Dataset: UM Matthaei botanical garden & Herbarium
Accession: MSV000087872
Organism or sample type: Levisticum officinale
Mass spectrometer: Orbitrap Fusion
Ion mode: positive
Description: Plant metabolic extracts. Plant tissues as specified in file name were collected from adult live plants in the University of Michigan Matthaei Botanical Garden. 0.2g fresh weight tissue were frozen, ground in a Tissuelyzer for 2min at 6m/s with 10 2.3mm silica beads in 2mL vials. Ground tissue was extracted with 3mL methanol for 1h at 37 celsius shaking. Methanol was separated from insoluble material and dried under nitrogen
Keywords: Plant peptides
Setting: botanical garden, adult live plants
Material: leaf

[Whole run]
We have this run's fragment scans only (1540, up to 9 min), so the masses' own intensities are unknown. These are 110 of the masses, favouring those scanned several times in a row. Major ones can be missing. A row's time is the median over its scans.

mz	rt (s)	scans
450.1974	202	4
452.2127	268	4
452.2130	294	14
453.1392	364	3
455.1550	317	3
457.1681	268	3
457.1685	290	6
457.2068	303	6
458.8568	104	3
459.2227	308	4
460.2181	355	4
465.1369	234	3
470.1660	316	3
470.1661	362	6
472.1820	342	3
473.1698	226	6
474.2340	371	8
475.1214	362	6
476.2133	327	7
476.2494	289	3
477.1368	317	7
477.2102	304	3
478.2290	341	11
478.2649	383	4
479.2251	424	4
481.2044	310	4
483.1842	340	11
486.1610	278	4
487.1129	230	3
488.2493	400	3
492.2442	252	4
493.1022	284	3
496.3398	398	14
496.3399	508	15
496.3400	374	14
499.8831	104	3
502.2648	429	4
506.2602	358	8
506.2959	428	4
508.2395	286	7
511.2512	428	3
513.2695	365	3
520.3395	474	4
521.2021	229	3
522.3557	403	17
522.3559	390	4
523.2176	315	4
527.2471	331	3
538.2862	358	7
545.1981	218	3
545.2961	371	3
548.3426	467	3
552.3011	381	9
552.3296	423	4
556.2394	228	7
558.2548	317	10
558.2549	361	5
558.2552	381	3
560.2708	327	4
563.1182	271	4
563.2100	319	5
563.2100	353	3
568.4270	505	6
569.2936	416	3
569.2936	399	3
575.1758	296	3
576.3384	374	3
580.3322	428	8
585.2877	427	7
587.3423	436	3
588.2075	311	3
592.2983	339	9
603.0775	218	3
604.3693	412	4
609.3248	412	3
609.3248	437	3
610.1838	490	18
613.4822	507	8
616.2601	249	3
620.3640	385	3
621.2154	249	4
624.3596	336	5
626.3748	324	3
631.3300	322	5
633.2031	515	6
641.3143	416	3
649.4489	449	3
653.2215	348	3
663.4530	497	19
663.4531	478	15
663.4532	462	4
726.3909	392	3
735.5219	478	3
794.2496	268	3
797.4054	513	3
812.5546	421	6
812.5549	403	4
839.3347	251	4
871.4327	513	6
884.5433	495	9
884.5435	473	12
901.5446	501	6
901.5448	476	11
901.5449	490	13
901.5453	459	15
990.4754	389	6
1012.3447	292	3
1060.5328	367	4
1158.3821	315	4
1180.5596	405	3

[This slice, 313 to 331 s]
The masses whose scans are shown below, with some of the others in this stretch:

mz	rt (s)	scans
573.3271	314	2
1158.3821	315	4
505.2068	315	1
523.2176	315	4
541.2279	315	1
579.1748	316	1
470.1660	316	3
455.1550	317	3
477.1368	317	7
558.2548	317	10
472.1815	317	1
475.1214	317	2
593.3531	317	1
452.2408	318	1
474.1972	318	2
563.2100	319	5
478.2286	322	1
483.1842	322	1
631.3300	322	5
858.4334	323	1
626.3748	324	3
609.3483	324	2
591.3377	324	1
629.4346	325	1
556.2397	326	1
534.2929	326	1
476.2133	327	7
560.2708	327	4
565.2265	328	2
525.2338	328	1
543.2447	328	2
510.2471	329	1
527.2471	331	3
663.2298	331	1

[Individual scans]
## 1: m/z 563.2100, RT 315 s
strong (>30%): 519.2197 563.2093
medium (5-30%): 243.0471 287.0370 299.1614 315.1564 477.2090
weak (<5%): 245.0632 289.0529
Likely formula C26H36O12 ([M+Na]+, ion C26H36NaO12+). Confidence 0.99.
Peak formulas, by exact mass: m/z 243.0471 C8H12NaO7+; m/z 245.0632 C8H14NaO7+; m/z 287.0370 C9H12NaO9+; m/z 289.0529 C9H14NaO9+; m/z 299.1614 C17H24NaO3+; m/z 315.1564 C17H24NaO4+; m/z 477.2090 C23H34NaO9+ (loss of C3H2O3); m/z 519.2197 C25H36NaO10+ (loss of CO2); m/z 563.2093 C26H36NaO12+ precursor

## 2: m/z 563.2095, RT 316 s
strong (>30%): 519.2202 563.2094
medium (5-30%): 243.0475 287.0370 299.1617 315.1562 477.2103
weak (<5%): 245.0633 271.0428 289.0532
Likely formula C26H36O12 ([M+Na]+, ion C26H36NaO12+). Confidence 0.99.
Peak formulas, by exact mass: m/z 243.0475 C8H12NaO7+; m/z 245.0633 C8H14NaO7+; m/z 271.0428 C9H12NaO8+; m/z 287.0370 C9H12NaO9+; m/z 289.0532 C9H14NaO9+; m/z 299.1617 C17H24NaO3+; m/z 315.1562 C17H24NaO4+; m/z 477.2103 C23H34NaO9+ (loss of C3H2O3); m/z 519.2202 C25H36NaO10+ (loss of CO2); m/z 563.2094 C26H36NaO12+ precursor

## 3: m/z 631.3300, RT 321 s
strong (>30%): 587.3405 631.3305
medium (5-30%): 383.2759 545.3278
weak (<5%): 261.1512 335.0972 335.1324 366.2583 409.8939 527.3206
Likely formula C29H52O13 ([M+Na]+, ion C29H52NaO13+). Confidence 0.79.
Peak formulas, by exact mass: m/z 335.0972 C13H19O10+; m/z 335.1324 C12H24NaO9+; m/z 383.2759 C20H40NaO5+; m/z 587.3405 C28H52NaO11+ (loss of CO2); m/z 631.3305 C29H52NaO13+ precursor

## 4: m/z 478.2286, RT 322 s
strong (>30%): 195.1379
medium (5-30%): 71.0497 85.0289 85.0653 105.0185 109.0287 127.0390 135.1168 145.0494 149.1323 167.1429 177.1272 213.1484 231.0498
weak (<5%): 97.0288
Likely formula C21H32O11 ([M+NH4]+, ion C21H36NO11+). Confidence 0.95.
Peak formulas, by exact mass: m/z 71.0497 C4H7O+; m/z 85.0289 C4H5O2+; m/z 85.0653 C5H9O+; m/z 97.0288 C5H5O2+; m/z 105.0185 C3H5O4+; m/z 109.0287 C6H5O2+; m/z 127.0390 C6H7O3+; m/z 135.1168 C10H15+; m/z 145.0494 C6H9O4+; m/z 149.1323 C11H17+; m/z 167.1429 C11H19O+; m/z 177.1272 C12H17O+; m/z 195.1379 C12H19O2+; m/z 213.1484 C12H21O3+; m/z 231.0498 C9H11O7+

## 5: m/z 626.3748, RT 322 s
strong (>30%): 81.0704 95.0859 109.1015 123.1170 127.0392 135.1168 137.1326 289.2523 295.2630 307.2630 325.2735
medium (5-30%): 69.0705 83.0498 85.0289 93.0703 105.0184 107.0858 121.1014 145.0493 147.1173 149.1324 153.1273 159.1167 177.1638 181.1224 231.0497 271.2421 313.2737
Elutes with scan 3, and the two masses fit one molecule, C29H52O13, as [M+Na]+ there and [M+NH4]+ here. That would make the ion C29H56NO13+.
Peak formulas, by exact mass: m/z 69.0705 C5H9+; m/z 81.0704 C6H9+; m/z 83.0498 C5H7O+; m/z 85.0289 C4H5O2+; m/z 93.0703 C7H9+; m/z 95.0859 C7H11+; m/z 105.0184 C3H5O4+; m/z 107.0858 C8H11+; m/z 109.1015 C8H13+; m/z 121.1014 C9H13+; m/z 123.1170 C9H15+; m/z 127.0392 C6H7O3+; m/z 135.1168 C10H15+; m/z 137.1326 C10H17+; m/z 145.0493 C6H9O4+; m/z 147.1173 C11H15+; m/z 149.1324 C11H17+; m/z 153.1273 C10H17O+; m/z 159.1167 C12H15+; m/z 177.1638 C13H21+; m/z 181.1224 C11H17O2+; m/z 231.0497 C9H11O7+; m/z 271.2421 C20H31+; m/z 289.2523 C20H33O+; m/z 295.2630 C19H35O2+; m/z 307.2630 C20H35O2+; m/z 313.2737 C19H37O3+; m/z 325.2735 C20H37O3+

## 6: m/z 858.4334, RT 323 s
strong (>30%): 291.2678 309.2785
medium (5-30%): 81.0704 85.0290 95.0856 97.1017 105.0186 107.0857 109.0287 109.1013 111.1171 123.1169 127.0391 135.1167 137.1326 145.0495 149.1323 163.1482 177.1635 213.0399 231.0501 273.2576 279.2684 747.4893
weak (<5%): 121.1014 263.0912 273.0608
Low-mass fragments fit 163.1482 C12H19+, 149.1323 C11H17+, 137.1326 C10H17+, 135.1167 C10H15+, 127.0391 C6H7O3+, 123.1169 C9H15+, 111.1171 C8H15+, 109.1013 C8H13+, 109.0287 C6H5O2+, 107.0857 C8H11+, 105.0186 C3H5O4+, 97.1017 C7H13+, 95.0856 C7H11+, 85.0290 C4H5O2+, 81.0704 C6H9+.

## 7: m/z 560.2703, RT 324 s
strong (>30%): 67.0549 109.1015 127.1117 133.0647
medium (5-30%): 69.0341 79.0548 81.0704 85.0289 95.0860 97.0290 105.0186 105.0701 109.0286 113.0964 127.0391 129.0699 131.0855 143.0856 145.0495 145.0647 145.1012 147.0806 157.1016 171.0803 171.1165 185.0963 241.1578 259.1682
Likely formula C26H38O12 ([M+NH4]+, ion C26H42NO12+). Confidence 0.97.
Peak formulas, by exact mass: m/z 67.0549 C5H7+; m/z 69.0341 C4H5O+; m/z 79.0548 C6H7+; m/z 81.0704 C6H9+; m/z 85.0289 C4H5O2+; m/z 95.0860 C7H11+; m/z 97.0290 C5H5O2+; m/z 105.0186 C3H5O4+; m/z 105.0701 C8H9+; m/z 109.0286 C6H5O2+; m/z 109.1015 C8H13+; m/z 113.0964 C7H13O+; m/z 127.0391 C6H7O3+; m/z 127.1117 C8H15O+; m/z 129.0699 C10H9+; m/z 131.0855 C10H11+; m/z 133.0647 C9H9O+; m/z 143.0856 C11H11+; m/z 145.0495 C6H9O4+; m/z 145.0647 C10H9O+; m/z 145.1012 C11H13+; m/z 147.0806 C10H11O+; m/z 157.1016 C12H13+; m/z 171.0803 C12H11O+; m/z 171.1165 C13H15+; m/z 185.0963 C13H13O+

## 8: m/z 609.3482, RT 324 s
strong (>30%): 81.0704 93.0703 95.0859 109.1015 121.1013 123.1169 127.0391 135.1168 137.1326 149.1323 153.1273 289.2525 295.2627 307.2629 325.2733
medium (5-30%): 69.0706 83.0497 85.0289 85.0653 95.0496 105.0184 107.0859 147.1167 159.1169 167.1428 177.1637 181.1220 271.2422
Elutes with scan 3, and together they fit one molecule, C29H52O13, as [M+Na]+ there and [M+H]+ here. That would make the ion C29H53O13+.
Peak formulas, by exact mass: m/z 69.0706 C5H9+; m/z 81.0704 C6H9+; m/z 83.0497 C5H7O+; m/z 85.0289 C4H5O2+; m/z 85.0653 C5H9O+; m/z 93.0703 C7H9+; m/z 95.0496 C6H7O+; m/z 95.0859 C7H11+; m/z 105.0184 C3H5O4+; m/z 107.0859 C8H11+; m/z 109.1015 C8H13+; m/z 121.1013 C9H13+; m/z 123.1169 C9H15+; m/z 127.0391 C6H7O3+; m/z 135.1168 C10H15+; m/z 137.1326 C10H17+; m/z 147.1167 C11H15+; m/z 149.1323 C11H17+; m/z 153.1273 C10H17O+; m/z 159.1169 C12H15+; m/z 167.1428 C11H19O+; m/z 177.1637 C13H21+; m/z 181.1220 C11H17O2+; m/z 271.2422 C20H31+; m/z 289.2525 C20H33O+; m/z 295.2627 C19H35O2+; m/z 307.2629 C20H35O2+; m/z 325.2733 C20H37O3+

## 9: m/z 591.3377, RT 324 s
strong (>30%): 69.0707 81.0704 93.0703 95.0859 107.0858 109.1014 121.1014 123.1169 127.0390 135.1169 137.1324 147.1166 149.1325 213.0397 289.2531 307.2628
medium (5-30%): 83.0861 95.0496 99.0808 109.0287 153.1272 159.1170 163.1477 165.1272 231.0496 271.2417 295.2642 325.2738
Ion formula C29H51O12+; adduct and structure open. This ion alone may not settle the call. Confidence 0.91.
Peak formulas, by exact mass: m/z 69.0707 C5H9+; m/z 81.0704 C6H9+; m/z 83.0861 C6H11+; m/z 93.0703 C7H9+; m/z 95.0496 C6H7O+; m/z 95.0859 C7H11+; m/z 99.0808 C6H11O+; m/z 107.0858 C8H11+; m/z 109.0287 C6H5O2+; m/z 109.1014 C8H13+; m/z 121.1014 C9H13+; m/z 123.1169 C9H15+; m/z 127.0390 C6H7O3+; m/z 135.1169 C10H15+; m/z 137.1324 C10H17+; m/z 147.1166 C11H15+; m/z 149.1325 C11H17+; m/z 153.1272 C10H17O+; m/z 159.1170 C12H15+; m/z 163.1477 C12H19+; m/z 165.1272 C11H17O+; m/z 213.0397 C9H9O6+; m/z 231.0496 C9H11O7+; m/z 271.2417 C20H31+; m/z 289.2531 C20H33O+; m/z 295.2642 C19H35O2+; m/z 307.2628 C20H35O2+; m/z 325.2738 C20H37O3+

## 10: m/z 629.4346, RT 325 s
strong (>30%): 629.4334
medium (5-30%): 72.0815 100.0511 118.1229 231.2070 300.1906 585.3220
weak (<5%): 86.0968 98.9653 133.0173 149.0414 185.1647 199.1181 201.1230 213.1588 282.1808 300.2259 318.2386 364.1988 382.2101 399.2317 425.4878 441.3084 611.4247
Losses from the precursor: H2O to 611.4247. Low-mass fragments fit 118.1229 C6H16NO+, 86.0968 C5H12N+, 72.0815 C4H10N+.

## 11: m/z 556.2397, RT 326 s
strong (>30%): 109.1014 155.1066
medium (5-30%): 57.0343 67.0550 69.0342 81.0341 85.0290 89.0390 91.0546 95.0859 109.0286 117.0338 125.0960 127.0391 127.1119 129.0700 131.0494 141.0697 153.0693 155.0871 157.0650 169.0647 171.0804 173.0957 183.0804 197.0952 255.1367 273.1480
Best ion formula, uncertain: C26H38NO12+. A better scan would help confirm this. Confidence 0.80.
Peak formulas, by exact mass: m/z 57.0343 C3H5O+; m/z 67.0550 C5H7+; m/z 69.0342 C4H5O+; m/z 81.0341 C5H5O+; m/z 85.0290 C4H5O2+; m/z 89.0390 C7H5+; m/z 91.0546 C7H7+; m/z 95.0859 C7H11+; m/z 109.0286 C6H5O2+; m/z 109.1014 C8H13+; m/z 117.0338 C8H5O+; m/z 125.0960 C8H13O+; m/z 127.0391 C6H7O3+; m/z 127.1119 C8H15O+; m/z 129.0700 C10H9+; m/z 131.0494 C9H7O+; m/z 141.0697 C11H9+; m/z 153.0693 C12H9+; m/z 155.1066 C9H15O2+; m/z 157.0650 C11H9O+; m/z 169.0647 C12H9O+; m/z 171.0804 C12H11O+; m/z 173.0957 C12H13O+; m/z 183.0804 C13H11O+; m/z 273.1480 C17H21O3+

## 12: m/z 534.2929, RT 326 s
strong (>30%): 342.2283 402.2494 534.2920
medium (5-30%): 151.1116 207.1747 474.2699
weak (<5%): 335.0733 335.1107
Best ion formula, uncertain: C25H44NO11+. A better scan would help confirm this. Confidence 0.73.
Peak formulas, by exact mass: m/z 151.1116 C10H15O+; m/z 207.1747 C14H23O+; m/z 342.2283 C18H32NO5+; m/z 402.2494 C20H36NO7+; m/z 474.2699 C23H40NO9+ (loss of C2H4O2); m/z 534.2920 C25H44NO11+ precursor

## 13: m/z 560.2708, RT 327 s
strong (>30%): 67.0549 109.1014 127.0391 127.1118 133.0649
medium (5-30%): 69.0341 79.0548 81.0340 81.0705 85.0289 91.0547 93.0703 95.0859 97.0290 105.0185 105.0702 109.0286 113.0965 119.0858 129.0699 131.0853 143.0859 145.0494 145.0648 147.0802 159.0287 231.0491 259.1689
Likely formula C26H38O12 ([M+NH4]+, ion C26H42NO12+). Confidence 0.99.
Peak formulas, by exact mass: m/z 67.0549 C5H7+; m/z 69.0341 C4H5O+; m/z 79.0548 C6H7+; m/z 81.0340 C5H5O+; m/z 81.0705 C6H9+; m/z 85.0289 C4H5O2+; m/z 91.0547 C7H7+; m/z 93.0703 C7H9+; m/z 95.0859 C7H11+; m/z 97.0290 C5H5O2+; m/z 105.0185 C3H5O4+; m/z 105.0702 C8H9+; m/z 109.0286 C6H5O2+; m/z 109.1014 C8H13+; m/z 113.0965 C7H13O+; m/z 119.0858 C9H11+; m/z 127.0391 C6H7O3+; m/z 127.1118 C8H15O+; m/z 129.0699 C10H9+; m/z 131.0853 C10H11+; m/z 133.0649 C9H9O+; m/z 143.0859 C11H11+; m/z 145.0494 C6H9O4+; m/z 145.0648 C10H9O+; m/z 147.0802 C10H11O+; m/z 159.0287 C6H7O5+; m/z 259.1689 C17H23O2+

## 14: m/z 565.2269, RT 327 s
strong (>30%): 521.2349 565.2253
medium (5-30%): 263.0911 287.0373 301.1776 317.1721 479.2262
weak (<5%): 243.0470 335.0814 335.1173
Comes out with scan 7, and together they fit one molecule, C26H38O12, as [M+NH4]+ there and [M+Na]+ here. That would make the ion C26H38NaO12+.
Peak formulas, by exact mass: m/z 243.0470 C8H12NaO7+; m/z 263.0911 C14H15O5+; m/z 287.0373 C9H12NaO9+; m/z 301.1776 C17H26NaO3+; m/z 317.1721 C17H26NaO4+; m/z 479.2262 C23H36NaO9+ (loss of C3H2O3); m/z 521.2349 C25H38NaO10+ (loss of CO2); m/z 565.2253 C26H38NaO12+ precursor

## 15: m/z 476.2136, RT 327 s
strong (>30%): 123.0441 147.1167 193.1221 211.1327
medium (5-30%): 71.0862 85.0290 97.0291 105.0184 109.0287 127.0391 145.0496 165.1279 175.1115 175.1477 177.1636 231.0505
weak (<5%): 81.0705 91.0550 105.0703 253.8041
Likely formula C21H30O11 ([M+NH4]+, ion C21H34NO11+). Confidence 0.98.
Peak formulas, by exact mass: m/z 71.0862 C5H11+; m/z 81.0705 C6H9+; m/z 85.0290 C4H5O2+; m/z 91.0550 C7H7+; m/z 97.0291 C5H5O2+; m/z 105.0184 C3H5O4+; m/z 105.0703 C8H9+; m/z 109.0287 C6H5O2+; m/z 123.0441 C7H7O2+; m/z 127.0391 C6H7O3+; m/z 145.0496 C6H9O4+; m/z 147.1167 C11H15+; m/z 165.1279 C11H17O+; m/z 175.1115 C12H15O+; m/z 175.1477 C13H19+; m/z 177.1636 C13H21+; m/z 193.1221 C12H17O2+; m/z 211.1327 C12H19O3+; m/z 231.0505 C9H11O7+

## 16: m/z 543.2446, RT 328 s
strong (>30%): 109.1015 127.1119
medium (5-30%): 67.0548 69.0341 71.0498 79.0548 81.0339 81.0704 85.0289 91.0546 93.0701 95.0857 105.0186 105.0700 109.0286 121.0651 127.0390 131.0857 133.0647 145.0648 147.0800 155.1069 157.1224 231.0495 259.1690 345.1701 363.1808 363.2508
Comes out with scan 7, and the two masses fit one molecule, C26H38O12, as [M+NH4]+ there and [M+H]+ here. The ion is then C26H39O12+.
Peak formulas, by exact mass: m/z 67.0548 C5H7+; m/z 69.0341 C4H5O+; m/z 71.0498 C4H7O+; m/z 79.0548 C6H7+; m/z 81.0339 C5H5O+; m/z 81.0704 C6H9+; m/z 85.0289 C4H5O2+; m/z 91.0546 C7H7+; m/z 93.0701 C7H9+; m/z 95.0857 C7H11+; m/z 105.0186 C3H5O4+; m/z 105.0700 C8H9+; m/z 109.0286 C6H5O2+; m/z 109.1015 C8H13+; m/z 121.0651 C8H9O+; m/z 127.0390 C6H7O3+; m/z 127.1119 C8H15O+; m/z 131.0857 C10H11+; m/z 133.0647 C9H9O+; m/z 145.0648 C10H9O+; m/z 147.0800 C10H11O+; m/z 155.1069 C9H15O2+; m/z 157.1224 C9H17O2+; m/z 231.0495 C9H11O7+; m/z 259.1690 C17H23O2+; m/z 345.1701 C20H25O5+; m/z 363.1808 C20H27O6+

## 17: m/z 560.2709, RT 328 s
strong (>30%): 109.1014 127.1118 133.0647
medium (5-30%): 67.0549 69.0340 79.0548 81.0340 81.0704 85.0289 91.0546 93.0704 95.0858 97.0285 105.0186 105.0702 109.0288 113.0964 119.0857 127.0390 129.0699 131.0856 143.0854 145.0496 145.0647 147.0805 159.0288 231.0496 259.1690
Likely formula C26H38O12 ([M+NH4]+, ion C26H42NO12+). Confidence 0.99.
Peak formulas, by exact mass: m/z 67.0549 C5H7+; m/z 69.0340 C4H5O+; m/z 79.0548 C6H7+; m/z 81.0340 C5H5O+; m/z 81.0704 C6H9+; m/z 85.0289 C4H5O2+; m/z 91.0546 C7H7+; m/z 93.0704 C7H9+; m/z 95.0858 C7H11+; m/z 97.0285 C5H5O2+; m/z 105.0186 C3H5O4+; m/z 105.0702 C8H9+; m/z 109.0288 C6H5O2+; m/z 109.1014 C8H13+; m/z 113.0964 C7H13O+; m/z 119.0857 C9H11+; m/z 127.0390 C6H7O3+; m/z 127.1118 C8H15O+; m/z 129.0699 C10H9+; m/z 131.0856 C10H11+; m/z 133.0647 C9H9O+; m/z 143.0854 C11H11+; m/z 145.0496 C6H9O4+; m/z 145.0647 C10H9O+; m/z 147.0805 C10H11O+; m/z 159.0288 C6H7O5+; m/z 231.0496 C9H11O7+; m/z 259.1690 C17H23O2+

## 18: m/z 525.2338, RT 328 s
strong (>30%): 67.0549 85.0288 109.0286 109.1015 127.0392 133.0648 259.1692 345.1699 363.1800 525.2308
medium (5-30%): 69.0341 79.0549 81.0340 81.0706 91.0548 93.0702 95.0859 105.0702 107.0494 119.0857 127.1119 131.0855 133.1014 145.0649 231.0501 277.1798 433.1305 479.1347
Best ion formula, uncertain: C26H37O11+. Confidence 0.82.
Peak formulas, by exact mass: m/z 67.0549 C5H7+; m/z 69.0341 C4H5O+; m/z 79.0549 C6H7+; m/z 81.0340 C5H5O+; m/z 81.0706 C6H9+; m/z 85.0288 C4H5O2+; m/z 91.0548 C7H7+; m/z 93.0702 C7H9+; m/z 95.0859 C7H11+; m/z 105.0702 C8H9+; m/z 107.0494 C7H7O+; m/z 109.0286 C6H5O2+; m/z 109.1015 C8H13+; m/z 119.0857 C9H11+; m/z 127.0392 C6H7O3+; m/z 127.1119 C8H15O+; m/z 131.0855 C10H11+; m/z 133.0648 C9H9O+; m/z 133.1014 C10H13+; m/z 145.0649 C10H9O+; m/z 231.0501 C9H11O7+; m/z 259.1692 C17H23O2+; m/z 277.1798 C17H25O3+; m/z 345.1699 C20H25O5+; m/z 363.1800 C20H27O6+; m/z 525.2308 C26H37O11+ precursor

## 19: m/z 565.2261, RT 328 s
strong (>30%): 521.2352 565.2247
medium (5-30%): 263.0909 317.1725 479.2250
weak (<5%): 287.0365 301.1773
Comes out with scan 7, and together they fit one molecule, C26H38O12, as [M+NH4]+ there and [M+Na]+ here. That would make the ion C26H38NaO12+.
Peak formulas, by exact mass: m/z 263.0909 C14H15O5+; m/z 301.1773 C17H26NaO3+; m/z 317.1725 C17H26NaO4+; m/z 479.2250 C23H36NaO9+ (loss of C3H2O3); m/z 521.2352 C25H38NaO10+ (loss of CO2); m/z 565.2247 C26H38NaO12+ precursor

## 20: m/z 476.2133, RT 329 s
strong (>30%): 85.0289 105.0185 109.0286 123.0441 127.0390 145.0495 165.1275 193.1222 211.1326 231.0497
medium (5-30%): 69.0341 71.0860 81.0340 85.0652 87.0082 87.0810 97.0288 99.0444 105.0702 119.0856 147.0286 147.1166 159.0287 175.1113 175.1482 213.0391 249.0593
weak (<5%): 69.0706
Likely formula C21H30O11 ([M+NH4]+, ion C21H34NO11+). Confidence 0.98.
Peak formulas, by exact mass: m/z 69.0341 C4H5O+; m/z 69.0706 C5H9+; m/z 71.0860 C5H11+; m/z 81.0340 C5H5O+; m/z 85.0289 C4H5O2+; m/z 85.0652 C5H9O+; m/z 87.0082 C3H3O3+; m/z 87.0810 C5H11O+; m/z 97.0288 C5H5O2+; m/z 99.0444 C5H7O2+; m/z 105.0185 C3H5O4+; m/z 105.0702 C8H9+; m/z 109.0286 C6H5O2+; m/z 119.0856 C9H11+; m/z 123.0441 C7H7O2+; m/z 127.0390 C6H7O3+; m/z 145.0495 C6H9O4+; m/z 147.0286 C5H7O5+; m/z 147.1166 C11H15+; m/z 159.0287 C6H7O5+; m/z 165.1275 C11H17O+; m/z 175.1113 C12H15O+; m/z 175.1482 C13H19+; m/z 193.1222 C12H17O2+; m/z 211.1326 C12H19O3+; m/z 213.0391 C9H9O6+; m/z 231.0497 C9H11O7+

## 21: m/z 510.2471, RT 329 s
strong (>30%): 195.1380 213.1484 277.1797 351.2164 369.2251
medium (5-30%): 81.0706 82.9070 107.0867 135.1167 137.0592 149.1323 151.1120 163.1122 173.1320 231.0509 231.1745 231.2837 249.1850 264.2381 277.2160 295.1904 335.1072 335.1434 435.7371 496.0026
Low-mass fragments fit 163.1122 C11H15O+, 151.1120 C10H15O+, 149.1323 C11H17+, 135.1167 C10H15+, 81.0706 C6H9+.

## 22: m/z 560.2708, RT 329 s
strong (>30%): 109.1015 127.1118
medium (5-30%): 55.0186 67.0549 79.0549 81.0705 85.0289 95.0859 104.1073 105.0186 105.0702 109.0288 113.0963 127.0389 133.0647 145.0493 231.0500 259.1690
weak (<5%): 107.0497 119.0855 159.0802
Likely formula C26H38O12 ([M+NH4]+, ion C26H42NO12+). Confidence 0.98.
Peak formulas, by exact mass: m/z 55.0186 C3H3O+; m/z 67.0549 C5H7+; m/z 79.0549 C6H7+; m/z 81.0705 C6H9+; m/z 85.0289 C4H5O2+; m/z 95.0859 C7H11+; m/z 105.0186 C3H5O4+; m/z 105.0702 C8H9+; m/z 107.0497 C7H7O+; m/z 109.0288 C6H5O2+; m/z 109.1015 C8H13+; m/z 113.0963 C7H13O+; m/z 119.0855 C9H11+; m/z 127.0389 C6H7O3+; m/z 127.1118 C8H15O+; m/z 133.0647 C9H9O+; m/z 145.0493 C6H9O4+; m/z 159.0802 C11H11O+; m/z 231.0500 C9H11O7+; m/z 259.1690 C17H23O2+

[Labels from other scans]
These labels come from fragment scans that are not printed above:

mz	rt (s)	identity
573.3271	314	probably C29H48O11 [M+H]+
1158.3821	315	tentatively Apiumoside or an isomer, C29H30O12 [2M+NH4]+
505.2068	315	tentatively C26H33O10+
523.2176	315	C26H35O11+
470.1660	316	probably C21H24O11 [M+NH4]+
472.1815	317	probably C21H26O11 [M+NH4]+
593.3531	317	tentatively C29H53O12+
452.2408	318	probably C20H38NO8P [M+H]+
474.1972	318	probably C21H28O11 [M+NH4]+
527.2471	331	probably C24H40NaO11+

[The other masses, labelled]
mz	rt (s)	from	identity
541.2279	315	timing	probably [M+H]+ of the molecule that gives 563.2100 (C26H36O12)
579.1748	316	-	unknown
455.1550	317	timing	probably [M+H]+ of the molecule that gives 472.1815 (C21H26O11)
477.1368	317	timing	probably [M+Na]+ of the molecule that gives 472.1815 (C21H26O11)
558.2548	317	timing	probably [M+NH4]+ of the molecule that gives 563.2100 (C26H36O12)
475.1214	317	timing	probably [M+Na]+ of the molecule that gives 470.1660 (C21H24O11)
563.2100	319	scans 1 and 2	probably C26H36O12 [M+Na]+
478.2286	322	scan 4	probably C21H32O11 [M+NH4]+
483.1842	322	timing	probably [M+Na]+ of the molecule that gives 478.2286 (C21H32O11)
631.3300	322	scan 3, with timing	probably [M+Na]+ of the molecule that gives 626.3748 (C29H52O13)
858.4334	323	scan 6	unknown
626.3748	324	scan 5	probably C29H52O13 [M+NH4]+
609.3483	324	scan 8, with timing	probably [M+H]+ of the molecule that gives 626.3748 (C29H52O13)
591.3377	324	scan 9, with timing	probably [M+H-H2O]+ of the molecule that gives 626.3748 (C29H52O13)
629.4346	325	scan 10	unknown
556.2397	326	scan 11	tentatively C26H38NO12+
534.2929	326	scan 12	tentatively C25H44NO11+
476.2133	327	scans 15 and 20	probably C21H30O11 [M+NH4]+
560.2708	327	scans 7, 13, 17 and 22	probably C26H38O12 [M+NH4]+
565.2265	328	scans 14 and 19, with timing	probably [M+Na]+ of the molecule that gives 560.2708 (C26H38O12)
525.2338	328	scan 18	tentatively C26H37O11+
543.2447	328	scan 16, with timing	probably [M+H]+ of the molecule that gives 560.2708 (C26H38O12)
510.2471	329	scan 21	unknown
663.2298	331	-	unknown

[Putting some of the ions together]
- At 316 s, 2 masses probably come from one molecule, C21H24O11: 470.1660 [M+NH4]+ and 475.1214 [M+Na]+.
- At 317 s, 3 masses probably come from one molecule, C21H26O11: 472.1815 [M+NH4]+, 455.1550 [M+H]+ and 477.1368 [M+Na]+.
- At 319 s, 3 masses probably come from one molecule, C26H36O12: 563.2100 [M+Na]+, 541.2279 [M+H]+ and 558.2548 [M+NH4]+.
- At 322 s, 2 masses probably come from one molecule, C21H32O11: 478.2286 [M+NH4]+ and 483.1842 [M+Na]+.
- At 324 s, 4 masses probably come from one molecule, C29H52O13: 626.3748 [M+NH4]+, 609.3483 [M+H]+, 631.3300 [M+Na]+ and 591.3377 [M+H-H2O]+.
- At 327 s, 3 masses probably come from one molecule, C26H38O12: 560.2708 [M+NH4]+, 543.2447 [M+H]+ and 565.2265 [M+Na]+.